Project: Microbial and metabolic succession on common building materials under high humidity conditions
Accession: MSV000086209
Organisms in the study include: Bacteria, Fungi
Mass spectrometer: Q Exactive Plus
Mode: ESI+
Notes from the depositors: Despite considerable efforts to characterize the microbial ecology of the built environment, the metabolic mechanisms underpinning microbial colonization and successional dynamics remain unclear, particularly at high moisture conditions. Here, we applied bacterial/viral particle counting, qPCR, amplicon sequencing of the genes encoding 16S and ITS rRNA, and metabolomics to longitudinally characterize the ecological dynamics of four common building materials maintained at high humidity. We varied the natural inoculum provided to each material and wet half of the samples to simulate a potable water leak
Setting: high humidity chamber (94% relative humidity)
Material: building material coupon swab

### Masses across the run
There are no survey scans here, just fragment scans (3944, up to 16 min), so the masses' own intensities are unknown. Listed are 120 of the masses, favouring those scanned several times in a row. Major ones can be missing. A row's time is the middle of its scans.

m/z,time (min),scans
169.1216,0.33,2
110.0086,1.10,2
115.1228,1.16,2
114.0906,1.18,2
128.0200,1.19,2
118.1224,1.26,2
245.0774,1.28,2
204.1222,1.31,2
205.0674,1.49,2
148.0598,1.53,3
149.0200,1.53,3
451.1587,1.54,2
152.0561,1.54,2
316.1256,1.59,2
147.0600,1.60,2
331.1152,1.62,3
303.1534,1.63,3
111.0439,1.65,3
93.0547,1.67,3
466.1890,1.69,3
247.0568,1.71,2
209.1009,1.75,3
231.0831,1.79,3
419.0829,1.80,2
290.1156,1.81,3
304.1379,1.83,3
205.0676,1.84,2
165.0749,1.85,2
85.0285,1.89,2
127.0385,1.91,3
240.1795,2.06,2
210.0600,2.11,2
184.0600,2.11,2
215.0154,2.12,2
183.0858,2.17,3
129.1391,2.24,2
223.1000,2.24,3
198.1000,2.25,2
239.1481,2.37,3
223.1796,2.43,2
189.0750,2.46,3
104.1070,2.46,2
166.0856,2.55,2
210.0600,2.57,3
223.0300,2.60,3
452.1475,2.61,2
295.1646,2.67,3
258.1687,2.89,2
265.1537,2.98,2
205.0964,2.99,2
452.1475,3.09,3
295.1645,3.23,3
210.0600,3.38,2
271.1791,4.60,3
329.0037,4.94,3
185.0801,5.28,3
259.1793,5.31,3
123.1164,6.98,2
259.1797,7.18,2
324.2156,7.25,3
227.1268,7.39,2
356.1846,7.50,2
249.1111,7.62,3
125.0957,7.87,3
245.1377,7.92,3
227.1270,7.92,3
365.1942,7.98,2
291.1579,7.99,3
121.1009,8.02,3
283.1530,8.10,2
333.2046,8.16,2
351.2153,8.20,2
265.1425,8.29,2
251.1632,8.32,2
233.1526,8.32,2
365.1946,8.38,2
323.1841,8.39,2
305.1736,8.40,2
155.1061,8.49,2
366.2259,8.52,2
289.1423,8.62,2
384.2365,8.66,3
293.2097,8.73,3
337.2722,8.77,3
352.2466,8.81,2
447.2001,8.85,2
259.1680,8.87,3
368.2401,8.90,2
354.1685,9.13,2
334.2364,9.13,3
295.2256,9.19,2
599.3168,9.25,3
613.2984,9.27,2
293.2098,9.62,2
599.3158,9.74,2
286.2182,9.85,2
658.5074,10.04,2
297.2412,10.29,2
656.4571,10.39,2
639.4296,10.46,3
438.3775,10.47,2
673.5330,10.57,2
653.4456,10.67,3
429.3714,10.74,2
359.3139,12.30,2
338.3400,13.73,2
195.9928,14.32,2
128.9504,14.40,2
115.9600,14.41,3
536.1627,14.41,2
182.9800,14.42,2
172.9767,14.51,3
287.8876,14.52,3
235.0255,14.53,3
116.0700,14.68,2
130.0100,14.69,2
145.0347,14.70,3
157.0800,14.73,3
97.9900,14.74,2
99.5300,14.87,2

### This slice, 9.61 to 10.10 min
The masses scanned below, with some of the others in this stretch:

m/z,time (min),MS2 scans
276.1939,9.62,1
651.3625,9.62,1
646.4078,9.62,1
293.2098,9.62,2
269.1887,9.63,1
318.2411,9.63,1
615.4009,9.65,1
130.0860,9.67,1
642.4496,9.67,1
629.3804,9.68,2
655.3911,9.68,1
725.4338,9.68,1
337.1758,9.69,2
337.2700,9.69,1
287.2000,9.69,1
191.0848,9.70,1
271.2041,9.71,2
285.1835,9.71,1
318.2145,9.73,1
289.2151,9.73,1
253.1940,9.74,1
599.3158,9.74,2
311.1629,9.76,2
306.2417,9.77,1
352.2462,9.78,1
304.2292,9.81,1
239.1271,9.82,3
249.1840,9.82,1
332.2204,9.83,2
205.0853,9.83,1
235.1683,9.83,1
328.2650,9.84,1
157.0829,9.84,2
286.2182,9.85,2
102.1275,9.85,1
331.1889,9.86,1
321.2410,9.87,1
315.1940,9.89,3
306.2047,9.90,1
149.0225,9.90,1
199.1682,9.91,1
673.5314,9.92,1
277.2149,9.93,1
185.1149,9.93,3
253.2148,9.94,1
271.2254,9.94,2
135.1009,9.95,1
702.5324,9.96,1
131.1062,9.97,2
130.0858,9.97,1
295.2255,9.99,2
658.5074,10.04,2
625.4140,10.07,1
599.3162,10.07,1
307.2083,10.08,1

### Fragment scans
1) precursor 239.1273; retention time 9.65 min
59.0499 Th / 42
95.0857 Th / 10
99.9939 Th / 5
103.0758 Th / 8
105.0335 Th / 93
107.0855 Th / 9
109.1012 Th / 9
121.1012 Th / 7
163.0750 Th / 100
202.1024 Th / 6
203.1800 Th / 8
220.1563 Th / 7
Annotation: C13H19O4+; most likely C13H18O4 as [M+H]+. No structure assigned. Estimated probability 0.96.
Annotated peaks:
  163.0750: C10H11O2+
  121.1012: C9H13+
  109.1012: C8H13+
  107.0855: C8H11+
  105.0335: C7H5O+
  103.0758: C5H11O2+
  95.0857: C7H11+
  59.0499: C3H7O+
Possible structures for C13H18O4 [M+H]+ (probability):
  2-[2-(2-methoxyethoxy)ethoxy]-1-phenylethanone, COCCOCCOCC(=O)c1ccccc1: 0.14
  1-(2-hydroxypropoxy)propan-2-yl benzoate, CC(O)COCC(C)OC(=O)c1ccccc1: 0.09
  other: 0.77

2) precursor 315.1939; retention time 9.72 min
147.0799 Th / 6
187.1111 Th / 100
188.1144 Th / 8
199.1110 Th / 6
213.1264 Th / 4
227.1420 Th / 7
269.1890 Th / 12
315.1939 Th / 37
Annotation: Putatively 1,4a-dimethyl-9-oxo-7-propan-2-yl-3,4,10,10a-tetrahydro-2H-phenanthrene-1-carboxylic acid (C20H26O3, [M+H]+): CC(C)c1ccc2c(c1)C(=O)CC1C(C)(C(=O)O)CCCC21C A positional isomer or stereoisomer could give the same spectrum. Belongs to Lipids and lipid-like molecules > Prenol lipids.
Annotated peaks:
  315.1939: C20H27O3+ (precursor)
  269.1890: C19H25O+
  227.1420: C16H19O+
  213.1264: C15H17O+
  199.1110: C14H15O+
  187.1111: C13H15O+
  147.0799: C10H11O+

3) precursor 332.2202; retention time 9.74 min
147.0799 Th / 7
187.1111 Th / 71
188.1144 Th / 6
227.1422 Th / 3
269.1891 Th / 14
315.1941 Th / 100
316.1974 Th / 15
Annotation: The ion is C20H30NO3+. Estimated probability 0.98.
Annotated peaks:
  315.1941: C20H27O3+
  269.1891: C19H25O+
  187.1111: C13H15O+
  147.0799: C10H11O+

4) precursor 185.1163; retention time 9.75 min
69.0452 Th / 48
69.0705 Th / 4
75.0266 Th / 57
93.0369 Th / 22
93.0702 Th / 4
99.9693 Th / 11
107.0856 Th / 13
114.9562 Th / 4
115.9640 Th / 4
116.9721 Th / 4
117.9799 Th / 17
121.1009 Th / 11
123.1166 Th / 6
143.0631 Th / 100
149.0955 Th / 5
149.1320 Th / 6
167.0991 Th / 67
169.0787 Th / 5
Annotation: Mass differences fit CH2O2 + H2O to 121.1009. Small ions: 123.1166 C9H15+, 121.1009 C9H13+, 107.0856 C8H11+. No formula scored well. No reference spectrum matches.

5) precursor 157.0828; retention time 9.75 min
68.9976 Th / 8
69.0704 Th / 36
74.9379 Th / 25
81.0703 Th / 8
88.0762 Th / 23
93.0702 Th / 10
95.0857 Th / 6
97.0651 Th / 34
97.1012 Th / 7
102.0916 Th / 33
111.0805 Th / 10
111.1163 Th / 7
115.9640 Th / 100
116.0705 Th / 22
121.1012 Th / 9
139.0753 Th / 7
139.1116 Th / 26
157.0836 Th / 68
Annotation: Ion formula probably C6H14NaO3+. Another ion of the same compound would help confirm this. Some main peaks are unassigned, so the spectrum may be mixed.

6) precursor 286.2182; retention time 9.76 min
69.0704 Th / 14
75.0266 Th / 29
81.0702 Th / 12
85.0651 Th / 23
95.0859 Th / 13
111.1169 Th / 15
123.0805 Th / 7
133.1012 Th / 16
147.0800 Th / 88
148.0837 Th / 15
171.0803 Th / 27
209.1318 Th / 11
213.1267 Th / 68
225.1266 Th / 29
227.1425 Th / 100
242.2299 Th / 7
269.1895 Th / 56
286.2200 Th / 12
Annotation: Small ions: 133.1012 C10H13+, 123.0805 C8H11O+, 111.1169 C8H15+, 95.0859 C7H11+, 85.0651 C5H9O+, 81.0702 C6H9+, 69.0704 C5H9+. No formula scored well. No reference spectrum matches.

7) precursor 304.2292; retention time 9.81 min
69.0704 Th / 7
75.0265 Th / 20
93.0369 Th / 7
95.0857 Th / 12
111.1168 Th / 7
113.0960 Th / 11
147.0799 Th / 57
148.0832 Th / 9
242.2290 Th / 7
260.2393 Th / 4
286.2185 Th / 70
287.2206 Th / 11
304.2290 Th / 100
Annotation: Mass differences fit H2O to 286.2185. Ranked ion formulas (unconfirmed): C16H34NO2S+ 0.58. Top candidate: [M+H]+ of C16H33NO2S. Under C16H34NO2S+: fragments: 286.2185 C16H32NOS+, 260.2393 C15H34NS+, 113.0960 C7H13O+, 111.1168 C8H15+, 95.0857 C7H11+, 93.0369 C3H9OS+, 75.0265 C3H7S+, 69.0704 C5H9+. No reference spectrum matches.

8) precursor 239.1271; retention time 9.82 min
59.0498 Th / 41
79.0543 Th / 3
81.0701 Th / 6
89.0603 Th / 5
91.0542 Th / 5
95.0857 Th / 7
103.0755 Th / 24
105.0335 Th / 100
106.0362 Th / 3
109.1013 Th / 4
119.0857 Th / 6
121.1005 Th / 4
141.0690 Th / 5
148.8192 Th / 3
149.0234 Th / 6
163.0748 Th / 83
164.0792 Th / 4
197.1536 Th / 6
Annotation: C13H19O4+; most likely C13H18O4 as [M+H]+. No structure assigned. Estimated probability 0.98.
Annotated peaks:
  163.0748: C10H11O2+
  141.0690: C11H9+
  119.0857: C9H11+
  105.0335: C7H5O+
  103.0755: C5H11O2+
  95.0857: C7H11+
  91.0542: C7H7+
  89.0603: C4H9O2+
  81.0701: C6H9+
  59.0498: C3H7O+
Possible structures for C13H18O4 [M+H]+ (probability):
  2-[2-(2-methoxyethoxy)ethoxy]-1-phenylethanone, COCCOCCOCC(=O)c1ccccc1: 0.14
  1-(2-hydroxypropoxy)propan-2-yl benzoate, CC(O)COCC(C)OC(=O)c1ccccc1: 0.09
  other: 0.77

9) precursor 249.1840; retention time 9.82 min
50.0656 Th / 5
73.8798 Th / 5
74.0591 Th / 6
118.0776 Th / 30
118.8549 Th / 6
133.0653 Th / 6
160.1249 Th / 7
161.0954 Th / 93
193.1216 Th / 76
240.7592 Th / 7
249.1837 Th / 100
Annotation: C16H25O2+; most likely C16H24O2 as [M+H]+. No structure assigned. Estimated probability 0.86.
Annotated peaks:
  249.1837: C16H25O2+ (precursor)
  193.1216: C12H17O2+
  161.0954: C11H13O+
  133.0653: C9H9O+
  118.0776: C9H10+•
Possible structures for C16H24O2 [M+H]+ (probability):
  methyl 3,5-ditert-butylbenzoate, COC(=O)c1cc(C(C)(C)C)cc(C(C)(C)C)c1: 0.15
  pentyl 4-tert-butylbenzoate, CCCCCOC(=O)c1ccc(C(C)(C)C)cc1: 0.03
  other: 0.82

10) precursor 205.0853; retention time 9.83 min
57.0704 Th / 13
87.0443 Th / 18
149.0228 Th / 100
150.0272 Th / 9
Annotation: The ion is C12H13O3+. Estimated probability 1.00.
Annotated peaks:
  149.0228: C8H5O3+
  87.0443: C4H7O2+
  57.0704: C4H9+

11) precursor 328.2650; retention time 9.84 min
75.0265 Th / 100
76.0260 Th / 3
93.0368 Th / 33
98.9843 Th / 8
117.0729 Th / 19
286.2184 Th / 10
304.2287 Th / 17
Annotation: Mass differences fit C3H6 to 286.2184. Ranked ion formulas (unconfirmed): C19H38NOS+ 0.29. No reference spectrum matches.

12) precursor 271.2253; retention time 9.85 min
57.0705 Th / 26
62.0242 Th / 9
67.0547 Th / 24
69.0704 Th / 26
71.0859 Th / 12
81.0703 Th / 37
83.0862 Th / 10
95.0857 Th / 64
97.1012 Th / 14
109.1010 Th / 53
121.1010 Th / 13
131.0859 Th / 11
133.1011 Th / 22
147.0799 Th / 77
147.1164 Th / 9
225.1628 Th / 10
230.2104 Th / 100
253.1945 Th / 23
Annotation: C16H31O3+; most likely C16H30O3 as [M+H]+. No structure assigned. Estimated probability 0.80.
Annotated peaks:
  147.1164: C11H15+
  133.1011: C10H13+
  131.0859: C10H11+
  121.1010: C9H13+
  109.1010: C8H13+
  97.1012: C7H13+
  95.0857: C7H11+
  83.0862: C6H11+
  81.0703: C6H9+
  71.0859: C5H11+
  69.0704: C5H9+
  67.0547: C5H7+
  57.0705: C4H9+

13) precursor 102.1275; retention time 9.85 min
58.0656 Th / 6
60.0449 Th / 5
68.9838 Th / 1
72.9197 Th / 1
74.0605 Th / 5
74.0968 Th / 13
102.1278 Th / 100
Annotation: Likely Triethylamine, CCN(CC)CC (C6H15N, [M+H]+). Estimated probability 0.80. Class: Organonitrogen compounds.
Annotated peaks:
  102.1278: C6H16N+ (precursor)
  74.0968: C4H12N+
  58.0656: C3H8N+
Possible structures for C6H15N [M+H]+ (probability):
  Triethylamine, CCN(CC)CC: 0.80
  other: 0.20

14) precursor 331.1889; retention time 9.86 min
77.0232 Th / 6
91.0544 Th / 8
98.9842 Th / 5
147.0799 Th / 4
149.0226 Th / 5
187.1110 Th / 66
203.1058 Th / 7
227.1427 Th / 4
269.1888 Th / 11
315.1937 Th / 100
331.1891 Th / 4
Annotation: The ion is C20H27O4+.

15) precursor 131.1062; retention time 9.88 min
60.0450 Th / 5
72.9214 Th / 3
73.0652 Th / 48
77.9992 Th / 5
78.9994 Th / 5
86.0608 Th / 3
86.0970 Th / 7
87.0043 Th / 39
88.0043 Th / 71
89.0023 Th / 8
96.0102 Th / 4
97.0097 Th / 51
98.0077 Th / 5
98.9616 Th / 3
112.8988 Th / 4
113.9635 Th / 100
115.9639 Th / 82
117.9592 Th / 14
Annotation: C7H15O2+; most likely C7H14O2 as [M+H]+. No structure assigned. Some main peaks are unassigned, so the spectrum may be mixed.

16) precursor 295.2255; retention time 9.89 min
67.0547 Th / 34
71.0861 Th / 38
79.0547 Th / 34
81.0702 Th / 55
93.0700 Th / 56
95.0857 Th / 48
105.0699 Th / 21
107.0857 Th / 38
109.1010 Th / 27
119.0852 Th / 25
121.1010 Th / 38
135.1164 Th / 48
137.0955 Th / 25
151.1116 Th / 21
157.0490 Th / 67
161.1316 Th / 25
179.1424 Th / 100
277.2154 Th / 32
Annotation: C18H31O3+; most likely C18H30O3 as [M+H]+. No structure assigned. Estimated probability 0.83. Class: Fatty Acyls.
Annotated peaks:
  277.2154: C18H29O2+
  179.1424: C12H19O+
  161.1316: C12H17+
  151.1116: C10H15O+
  137.0955: C9H13O+
  135.1164: C10H15+
  121.1010: C9H13+
  119.0852: C9H11+
  109.1010: C8H13+
  107.0857: C8H11+
  105.0699: C8H9+
  95.0857: C7H11+
  93.0700: C7H9+
  81.0702: C6H9+
  79.0547: C6H7+
  71.0861: C5H11+
  67.0547: C5H7+

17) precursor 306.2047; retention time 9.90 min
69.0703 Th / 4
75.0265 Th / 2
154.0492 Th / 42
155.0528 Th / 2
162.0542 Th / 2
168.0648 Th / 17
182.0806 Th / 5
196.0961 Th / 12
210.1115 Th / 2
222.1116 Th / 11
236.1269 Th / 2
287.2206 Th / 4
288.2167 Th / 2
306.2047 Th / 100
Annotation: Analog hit: 2-hydroxy-6,6a,8,10-tetramethyl-6,7,8,9,10,10a-hexahydroisochromeno[4,3-c]pyridin-1-one | CC1CC(C)C2c3c(ccn(O)c3=O)OC(C)C2(C)C1 | [M+H]+ | delta +28.0313 | +C2H4. So [M+H]+ of C18H27NO3. The link is tentative.
Annotated peaks:
  306.2047: C18H28NO3+ (precursor)
  236.1269: C13H18NO3+
  222.1116: C12H16NO3+
  210.1115: C11H16NO3+
  196.0961: C10H14NO3+
  182.0806: C9H12NO3+
  168.0648: C8H10NO3+
  162.0542: C9H8NO2+
  154.0492: C7H8NO3+

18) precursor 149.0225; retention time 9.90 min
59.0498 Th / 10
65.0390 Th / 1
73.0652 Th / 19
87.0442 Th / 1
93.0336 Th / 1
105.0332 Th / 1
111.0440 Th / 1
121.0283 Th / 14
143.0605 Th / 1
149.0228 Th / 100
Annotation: The ion is C8H5O3+.

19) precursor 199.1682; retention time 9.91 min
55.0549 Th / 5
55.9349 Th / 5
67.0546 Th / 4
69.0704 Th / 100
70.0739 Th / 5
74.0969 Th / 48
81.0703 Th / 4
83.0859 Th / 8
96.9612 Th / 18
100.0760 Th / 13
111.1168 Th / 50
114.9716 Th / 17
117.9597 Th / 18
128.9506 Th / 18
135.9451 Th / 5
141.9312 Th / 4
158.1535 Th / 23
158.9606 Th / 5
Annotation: C12H23O2+; most likely C12H22O2 as [M+H]+. No structure assigned.

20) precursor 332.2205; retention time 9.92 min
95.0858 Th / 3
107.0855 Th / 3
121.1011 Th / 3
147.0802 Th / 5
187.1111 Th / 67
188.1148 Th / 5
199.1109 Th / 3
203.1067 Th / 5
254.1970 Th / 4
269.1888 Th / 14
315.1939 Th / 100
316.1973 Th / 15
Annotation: The ion is C20H30NO3+. Estimated probability 0.98.
Annotated peaks:
  315.1939: C20H27O3+
  269.1888: C19H25O+
  203.1067: C13H15O2+
  187.1111: C13H15O+
  147.0802: C10H11O+

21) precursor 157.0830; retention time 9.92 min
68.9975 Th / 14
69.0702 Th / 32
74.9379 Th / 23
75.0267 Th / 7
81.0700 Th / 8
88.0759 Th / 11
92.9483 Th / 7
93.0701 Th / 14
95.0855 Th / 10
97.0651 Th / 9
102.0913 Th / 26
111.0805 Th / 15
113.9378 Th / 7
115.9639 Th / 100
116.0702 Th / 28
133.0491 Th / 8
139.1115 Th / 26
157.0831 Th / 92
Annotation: The ion is C6H14NaO3+. Another ion of the same compound would help confirm this. Some main peaks are unassigned, so the spectrum may be mixed.

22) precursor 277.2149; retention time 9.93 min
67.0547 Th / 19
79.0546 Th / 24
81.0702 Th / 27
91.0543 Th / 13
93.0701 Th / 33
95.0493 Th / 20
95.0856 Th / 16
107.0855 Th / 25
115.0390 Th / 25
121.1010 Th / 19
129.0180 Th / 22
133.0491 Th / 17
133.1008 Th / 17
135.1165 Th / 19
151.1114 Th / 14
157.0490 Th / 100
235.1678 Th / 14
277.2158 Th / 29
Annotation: Appears at about the same time as scan 16, and the two masses fit one molecule, C18H30O3, as [M+H]+ there and [M+H-H2O]+ here. So this ion is probably C18H29O2+.
Annotated peaks:
  277.2158: C18H29O2+ (precursor)
  235.1678: C15H23O2+
  151.1114: C10H15O+
  135.1165: C10H15+
  133.1008: C10H13+
  121.1010: C9H13+
  107.0855: C8H11+
  95.0856: C7H11+
  95.0493: C6H7O+
  93.0701: C7H9+
  91.0543: C7H7+
  81.0702: C6H9+
  79.0546: C6H7+
  67.0547: C5H7+

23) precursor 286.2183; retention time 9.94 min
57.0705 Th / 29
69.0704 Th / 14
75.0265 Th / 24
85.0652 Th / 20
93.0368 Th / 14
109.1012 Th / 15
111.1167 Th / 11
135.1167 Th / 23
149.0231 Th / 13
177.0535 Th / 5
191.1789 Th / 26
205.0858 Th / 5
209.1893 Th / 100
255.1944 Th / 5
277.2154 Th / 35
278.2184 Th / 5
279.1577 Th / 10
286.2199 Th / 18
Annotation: Small ions: 135.1167 C10H15+, 111.1167 C8H15+, 109.1012 C8H13+, 85.0652 C5H9O+, 69.0704 C5H9+, 57.0705 C4H9+. No formula scored well. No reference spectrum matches.

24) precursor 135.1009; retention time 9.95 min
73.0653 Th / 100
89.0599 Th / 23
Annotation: Likely 2-(2-Ethoxyethoxy)ethanol, CCOCCOCCO (C6H14O3, [M+H]+). Estimated probability 0.80. Class: Organooxygen compounds.
Annotated peaks:
  89.0599: C4H9O2+
  73.0653: C4H9O+ (piece *CCOCC)
Possible structures for C6H14O3 [M+H]+ (probability):
  2-(2-Ethoxyethoxy)ethanol, CCOCCOCCO: 0.80
  other: 0.20

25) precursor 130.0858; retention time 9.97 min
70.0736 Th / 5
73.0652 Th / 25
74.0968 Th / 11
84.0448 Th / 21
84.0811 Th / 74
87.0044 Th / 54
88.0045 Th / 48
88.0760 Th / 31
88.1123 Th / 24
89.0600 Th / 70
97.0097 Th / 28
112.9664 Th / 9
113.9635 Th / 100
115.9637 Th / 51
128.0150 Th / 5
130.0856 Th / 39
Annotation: The ion is C6H12NO2+.

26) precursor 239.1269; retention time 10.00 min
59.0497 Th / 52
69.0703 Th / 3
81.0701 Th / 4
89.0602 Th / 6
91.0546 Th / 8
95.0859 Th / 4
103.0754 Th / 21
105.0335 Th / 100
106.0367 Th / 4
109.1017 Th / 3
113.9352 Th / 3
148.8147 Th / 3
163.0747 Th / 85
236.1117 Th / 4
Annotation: C13H19O4+; most likely C13H18O4 as [M+H]+. No structure assigned. Estimated probability 0.98.
Annotated peaks:
  163.0747: C10H11O2+
  105.0335: C7H5O+
  103.0754: C5H11O2+
  95.0859: C7H11+
  91.0546: C7H7+
  89.0602: C4H9O2+
  59.0497: C3H7O+
Possible structures for C13H18O4 [M+H]+ (probability):
  2-[2-(2-methoxyethoxy)ethoxy]-1-phenylethanone, COCCOCCOCC(=O)c1ccccc1: 0.14
  1-(2-hydroxypropoxy)propan-2-yl benzoate, CC(O)COCC(C)OC(=O)c1ccccc1: 0.09
  other: 0.77

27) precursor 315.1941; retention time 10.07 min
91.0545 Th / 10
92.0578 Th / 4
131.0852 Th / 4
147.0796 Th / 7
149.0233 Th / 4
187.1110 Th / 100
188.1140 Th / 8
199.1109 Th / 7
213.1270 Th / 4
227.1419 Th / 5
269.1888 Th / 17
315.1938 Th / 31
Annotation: C20H26O3, seen as [M+H]+. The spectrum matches 1,4a-dimethyl-9-oxo-7-propan-2-yl-3,4,10,10a-tetrahydro-2H-phenanthrene-1-carboxylic acid, CC(C)c1ccc2c(c1)C(=O)CC1C(C)(C(=O)O)CCCC21C (MSI level 2). Compound class: Prenol lipids.
Annotated peaks:
  315.1938: C20H27O3+ (precursor)
  269.1888: C19H25O+
  227.1419: C16H19O+
  213.1270: C15H17O+
  199.1109: C14H15O+
  187.1110: C13H15O+
  147.0796: C10H11O+
  131.0852: C10H11+

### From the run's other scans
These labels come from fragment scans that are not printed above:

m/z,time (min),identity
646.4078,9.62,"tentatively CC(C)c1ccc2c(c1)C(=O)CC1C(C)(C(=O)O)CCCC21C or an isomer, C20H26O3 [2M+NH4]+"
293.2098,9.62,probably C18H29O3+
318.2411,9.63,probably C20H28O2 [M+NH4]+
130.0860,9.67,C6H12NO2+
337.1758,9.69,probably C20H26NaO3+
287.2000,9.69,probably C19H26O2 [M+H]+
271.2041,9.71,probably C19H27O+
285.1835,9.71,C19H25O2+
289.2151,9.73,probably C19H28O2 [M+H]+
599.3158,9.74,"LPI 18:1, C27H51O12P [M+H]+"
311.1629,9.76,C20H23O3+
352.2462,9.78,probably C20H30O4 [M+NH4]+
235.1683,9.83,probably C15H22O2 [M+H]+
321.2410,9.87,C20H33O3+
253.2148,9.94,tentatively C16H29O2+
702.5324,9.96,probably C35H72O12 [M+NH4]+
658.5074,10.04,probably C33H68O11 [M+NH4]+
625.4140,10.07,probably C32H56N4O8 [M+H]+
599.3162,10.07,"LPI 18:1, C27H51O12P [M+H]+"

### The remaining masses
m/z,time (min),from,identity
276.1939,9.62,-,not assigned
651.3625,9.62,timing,probably [2M+Na]+ of the molecule that gives 646.4078 (tentatively CC(C)c1ccc2c(c1)C(=O)CC1C(C)(C(=O)O)CCCC21C or an isomer)
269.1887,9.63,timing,probably [M+H-H2O]+ of the molecule that gives 287.2000 (C19H26O2)
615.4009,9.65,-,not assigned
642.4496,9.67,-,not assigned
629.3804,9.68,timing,probably [2M+H]+ of the molecule that gives 646.4078 (tentatively CC(C)c1ccc2c(c1)C(=O)CC1C(C)(C(=O)O)CCCC21C or an isomer)
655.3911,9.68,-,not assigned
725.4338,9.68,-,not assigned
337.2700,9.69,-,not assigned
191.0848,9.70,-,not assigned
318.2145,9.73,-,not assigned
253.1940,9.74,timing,probably [M+H-2H2O]+ of the molecule that gives 289.2151 (C19H28O2)
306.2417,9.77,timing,probably [M+NH4]+ of the molecule that gives 289.2151 (C19H28O2)
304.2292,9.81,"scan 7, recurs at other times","not assigned (perhaps background, or a peak's tail)"
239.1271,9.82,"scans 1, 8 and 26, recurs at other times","probably C13H18O4 [M+H]+ (perhaps background, or a peak's tail)"
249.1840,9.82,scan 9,probably C16H24O2 [M+H]+
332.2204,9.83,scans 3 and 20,C20H30NO3+
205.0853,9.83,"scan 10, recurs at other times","C12H13O3+ (perhaps background, or a peak's tail)"
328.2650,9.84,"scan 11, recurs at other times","not assigned (perhaps background, or a peak's tail)"
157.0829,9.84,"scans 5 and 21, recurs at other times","tentatively C6H14NaO3+ (the spectrum may be mixed) (perhaps background, or a peak's tail)"
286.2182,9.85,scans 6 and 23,not assigned
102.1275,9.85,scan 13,"likely Triethylamine, C6H15N [M+H]+, usually a lab contaminant"
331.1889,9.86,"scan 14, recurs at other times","probably C20H27O4+ (perhaps background, or a peak's tail)"
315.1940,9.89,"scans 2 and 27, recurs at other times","putatively 1,4a-dimethyl-9-oxo-7-propan-2-yl-3,4,10,10a-tetrahydro-2H-phenanthrene-1-carboxylic acid, C20H26O3 [M+H]+ (perhaps background, or a peak's tail)"
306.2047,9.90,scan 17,probably C18H27NO3 [M+H]+
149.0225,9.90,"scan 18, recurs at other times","probably C8H5O3+ (perhaps background, or a peak's tail)"
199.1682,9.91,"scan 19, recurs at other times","probably C12H22O2 [M+H]+ (perhaps background, or a peak's tail)"
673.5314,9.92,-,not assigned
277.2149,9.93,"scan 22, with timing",probably [M+H-H2O]+ of the molecule that gives 295.2255 (C18H30O3)
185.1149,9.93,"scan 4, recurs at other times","not assigned (perhaps background, or a peak's tail)"
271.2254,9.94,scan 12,probably C16H30O3 [M+H]+
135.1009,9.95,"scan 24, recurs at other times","likely 2-(2-Ethoxyethoxy)ethanol, C6H14O3 [M+H]+, usually a lab contaminant (perhaps background, or a peak's tail)"
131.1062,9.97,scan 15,probably C7H14O2 [M+H]+ (the spectrum may be mixed)
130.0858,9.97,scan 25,probably C6H12NO2+
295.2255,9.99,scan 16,probably C18H30O3 [M+H]+
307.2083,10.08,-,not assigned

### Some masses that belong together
- At 9.62 min, 3 masses probably come from one molecule, tentatively CC(C)c1ccc2c(c1)C(=O)CC1C(C)(C(=O)O)CCCC21C or an isomer (C20H26O3): 646.4078 [2M+NH4]+, 629.3804 [2M+H]+ and 651.3625 [2M+Na]+.
- At 9.69 min, 2 masses probably come from one molecule, C19H26O2: 287.2000 [M+H]+ and 269.1887 [M+H-H2O]+.
- At 9.73 min, 3 masses probably come from one molecule, C19H28O2: 289.2151 [M+H]+, 306.2417 [M+NH4]+ and 253.1940 [M+H-2H2O]+.
- At 9.99 min, 2 masses probably come from one molecule, C18H30O3: 295.2255 [M+H]+ and 277.2149 [M+H-H2O]+.